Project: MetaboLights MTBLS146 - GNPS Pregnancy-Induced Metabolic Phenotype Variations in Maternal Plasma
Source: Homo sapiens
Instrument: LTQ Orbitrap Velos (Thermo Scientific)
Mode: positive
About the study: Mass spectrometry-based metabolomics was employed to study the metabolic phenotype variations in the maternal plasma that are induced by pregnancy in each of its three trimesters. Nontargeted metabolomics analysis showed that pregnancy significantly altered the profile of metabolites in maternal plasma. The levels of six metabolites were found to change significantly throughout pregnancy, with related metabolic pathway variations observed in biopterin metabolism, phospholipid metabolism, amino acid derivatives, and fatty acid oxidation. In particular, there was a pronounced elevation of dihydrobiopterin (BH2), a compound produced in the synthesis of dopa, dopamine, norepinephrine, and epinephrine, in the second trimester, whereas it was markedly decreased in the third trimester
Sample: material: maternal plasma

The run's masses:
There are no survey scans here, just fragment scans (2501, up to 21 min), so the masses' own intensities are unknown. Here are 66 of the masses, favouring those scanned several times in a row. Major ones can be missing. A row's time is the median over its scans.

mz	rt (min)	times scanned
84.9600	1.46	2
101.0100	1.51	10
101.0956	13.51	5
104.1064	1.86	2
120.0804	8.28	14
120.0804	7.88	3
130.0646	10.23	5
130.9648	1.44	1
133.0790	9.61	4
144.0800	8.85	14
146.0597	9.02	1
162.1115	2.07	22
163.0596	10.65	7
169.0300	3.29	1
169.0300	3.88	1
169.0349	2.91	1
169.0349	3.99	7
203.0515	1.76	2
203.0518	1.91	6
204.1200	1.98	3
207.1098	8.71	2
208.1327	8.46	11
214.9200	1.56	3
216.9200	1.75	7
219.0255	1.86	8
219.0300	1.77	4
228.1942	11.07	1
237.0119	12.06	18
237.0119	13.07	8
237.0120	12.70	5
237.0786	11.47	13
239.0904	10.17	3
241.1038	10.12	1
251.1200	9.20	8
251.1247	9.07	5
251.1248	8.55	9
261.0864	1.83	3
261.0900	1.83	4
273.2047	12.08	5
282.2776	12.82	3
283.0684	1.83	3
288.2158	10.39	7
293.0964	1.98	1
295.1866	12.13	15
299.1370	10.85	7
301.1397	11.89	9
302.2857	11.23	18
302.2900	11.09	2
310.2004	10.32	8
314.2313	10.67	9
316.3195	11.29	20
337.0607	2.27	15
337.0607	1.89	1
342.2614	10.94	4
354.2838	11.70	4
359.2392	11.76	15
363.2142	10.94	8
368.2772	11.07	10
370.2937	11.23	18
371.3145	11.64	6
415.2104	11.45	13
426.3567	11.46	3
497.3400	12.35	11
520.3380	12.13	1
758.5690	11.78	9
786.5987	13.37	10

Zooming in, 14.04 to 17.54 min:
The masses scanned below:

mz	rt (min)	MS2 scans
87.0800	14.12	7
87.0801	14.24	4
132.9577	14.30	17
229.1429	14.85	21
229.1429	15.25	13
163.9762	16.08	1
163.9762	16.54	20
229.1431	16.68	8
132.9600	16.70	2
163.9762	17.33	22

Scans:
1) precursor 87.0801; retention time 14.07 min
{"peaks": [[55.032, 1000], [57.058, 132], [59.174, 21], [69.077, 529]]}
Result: Tentative composition C5H11O+. A better scan would help confirm this. Much of the strong signal is not assigned to this ion.

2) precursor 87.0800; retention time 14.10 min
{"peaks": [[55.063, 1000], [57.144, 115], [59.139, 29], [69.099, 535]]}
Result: Tentative composition C5H11O+. A better scan would help confirm this. Much of the strong signal is not assigned to this ion.

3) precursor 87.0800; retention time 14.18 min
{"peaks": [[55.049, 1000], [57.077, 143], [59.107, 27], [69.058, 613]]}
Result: Tentative composition C5H11O+. Much of the strong signal is not assigned to this ion.

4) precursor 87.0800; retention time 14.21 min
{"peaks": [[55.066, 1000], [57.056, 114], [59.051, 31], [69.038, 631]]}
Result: Tentative composition C5H11O+. A better scan would help confirm this. Much of the strong signal is not assigned to this ion.

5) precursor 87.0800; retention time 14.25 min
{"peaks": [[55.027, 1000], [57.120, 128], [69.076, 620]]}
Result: The ion is C5H11O+. A better scan would help confirm this. Much of the strong signal is not assigned to this ion.

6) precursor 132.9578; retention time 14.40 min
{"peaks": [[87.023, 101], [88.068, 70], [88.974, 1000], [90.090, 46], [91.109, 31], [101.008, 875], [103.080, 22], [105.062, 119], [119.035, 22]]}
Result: Likely inorganic or metal-containing ion. A better scan would help confirm this. Estimated probability 0.68.

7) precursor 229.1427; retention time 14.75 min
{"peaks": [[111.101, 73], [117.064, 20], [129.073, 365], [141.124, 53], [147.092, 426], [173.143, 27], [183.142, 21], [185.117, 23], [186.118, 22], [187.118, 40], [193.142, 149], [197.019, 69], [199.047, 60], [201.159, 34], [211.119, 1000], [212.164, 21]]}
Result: The ion is C12H21O4+. A better scan would help confirm this. Much of the strong signal is not assigned to this ion.

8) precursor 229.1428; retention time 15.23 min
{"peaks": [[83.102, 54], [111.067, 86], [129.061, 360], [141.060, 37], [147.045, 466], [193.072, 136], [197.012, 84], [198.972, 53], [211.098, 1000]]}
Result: Tentative composition C12H21O4+. A better scan would help confirm this. Much of the strong signal is not assigned to this ion.

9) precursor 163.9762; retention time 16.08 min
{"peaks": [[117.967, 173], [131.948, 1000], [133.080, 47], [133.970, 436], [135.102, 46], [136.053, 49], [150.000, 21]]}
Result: Likely inorganic or metal-containing ion. A better scan would help confirm this. Estimated probability 0.69.

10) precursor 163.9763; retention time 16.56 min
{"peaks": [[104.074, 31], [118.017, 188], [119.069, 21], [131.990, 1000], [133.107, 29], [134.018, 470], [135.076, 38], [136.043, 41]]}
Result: Likely inorganic or metal-containing ion. A better scan would help confirm this. Estimated probability 0.76.

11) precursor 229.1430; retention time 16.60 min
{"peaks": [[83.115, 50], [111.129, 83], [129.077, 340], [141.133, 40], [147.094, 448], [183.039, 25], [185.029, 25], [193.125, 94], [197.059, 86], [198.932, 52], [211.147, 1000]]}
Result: Tentative composition C12H21O4+. A better scan would help confirm this. Much of the strong signal is not assigned to this ion.

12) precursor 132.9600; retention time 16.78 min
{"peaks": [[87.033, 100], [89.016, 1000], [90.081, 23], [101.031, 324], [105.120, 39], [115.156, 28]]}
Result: Likely inorganic or metal-containing ion. A better scan would help confirm this. Estimated probability 0.78.

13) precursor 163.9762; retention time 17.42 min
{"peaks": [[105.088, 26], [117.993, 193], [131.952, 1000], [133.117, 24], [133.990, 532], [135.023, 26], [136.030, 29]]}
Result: Likely inorganic or metal-containing ion. A better scan would help confirm this. Estimated probability 0.64.

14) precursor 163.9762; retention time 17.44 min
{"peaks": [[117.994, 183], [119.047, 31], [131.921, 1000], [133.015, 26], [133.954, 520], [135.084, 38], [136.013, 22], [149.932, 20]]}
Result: Likely inorganic or metal-containing ion. A better scan would help confirm this. Estimated probability 0.74.

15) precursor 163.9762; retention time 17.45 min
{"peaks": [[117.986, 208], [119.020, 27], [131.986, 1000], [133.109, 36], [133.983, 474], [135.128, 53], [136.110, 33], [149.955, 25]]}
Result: Likely nickel adduct ion: NiC7H6O+. A better scan would help confirm this. Estimated probability 0.63.

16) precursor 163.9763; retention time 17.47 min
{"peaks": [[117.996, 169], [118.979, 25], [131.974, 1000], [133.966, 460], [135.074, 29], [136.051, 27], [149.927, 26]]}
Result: Likely inorganic or metal-containing ion. A better scan would help confirm this. Estimated probability 0.75.

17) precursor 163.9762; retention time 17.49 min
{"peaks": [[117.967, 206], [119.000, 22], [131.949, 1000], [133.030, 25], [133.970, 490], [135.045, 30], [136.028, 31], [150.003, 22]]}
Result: Likely inorganic or metal-containing ion. A better scan would help confirm this. Estimated probability 0.71.

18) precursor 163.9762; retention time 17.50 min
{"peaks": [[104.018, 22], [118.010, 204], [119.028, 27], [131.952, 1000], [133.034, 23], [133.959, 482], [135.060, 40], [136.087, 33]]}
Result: Likely inorganic or metal-containing ion. A better scan would help confirm this. Estimated probability 0.73.

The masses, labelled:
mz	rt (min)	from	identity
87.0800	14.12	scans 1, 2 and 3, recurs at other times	tentatively C5H11O+ (the spectrum may be mixed) (perhaps background, or a peak's tail)
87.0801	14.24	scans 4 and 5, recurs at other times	tentatively C5H11O+ (the spectrum may be mixed) (perhaps background, or a peak's tail)
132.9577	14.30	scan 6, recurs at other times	probably an inorganic or metal-containing ion (perhaps background, or a peak's tail)
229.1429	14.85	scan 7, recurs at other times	probably C12H21O4+ (the spectrum may be mixed) (perhaps background, or a peak's tail)
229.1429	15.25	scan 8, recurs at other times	tentatively C12H21O4+ (the spectrum may be mixed) (perhaps background, or a peak's tail)
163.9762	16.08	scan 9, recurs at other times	probably an inorganic or metal-containing ion (perhaps background, or a peak's tail)
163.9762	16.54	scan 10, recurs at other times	probably an inorganic or metal-containing ion (perhaps background, or a peak's tail)
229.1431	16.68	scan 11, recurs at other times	tentatively C12H21O4+ (the spectrum may be mixed) (perhaps background, or a peak's tail)
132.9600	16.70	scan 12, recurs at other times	probably an inorganic or metal-containing ion (perhaps background, or a peak's tail)
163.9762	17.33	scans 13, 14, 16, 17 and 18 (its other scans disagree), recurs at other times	probably an inorganic or metal-containing ion (perhaps background, or a peak's tail)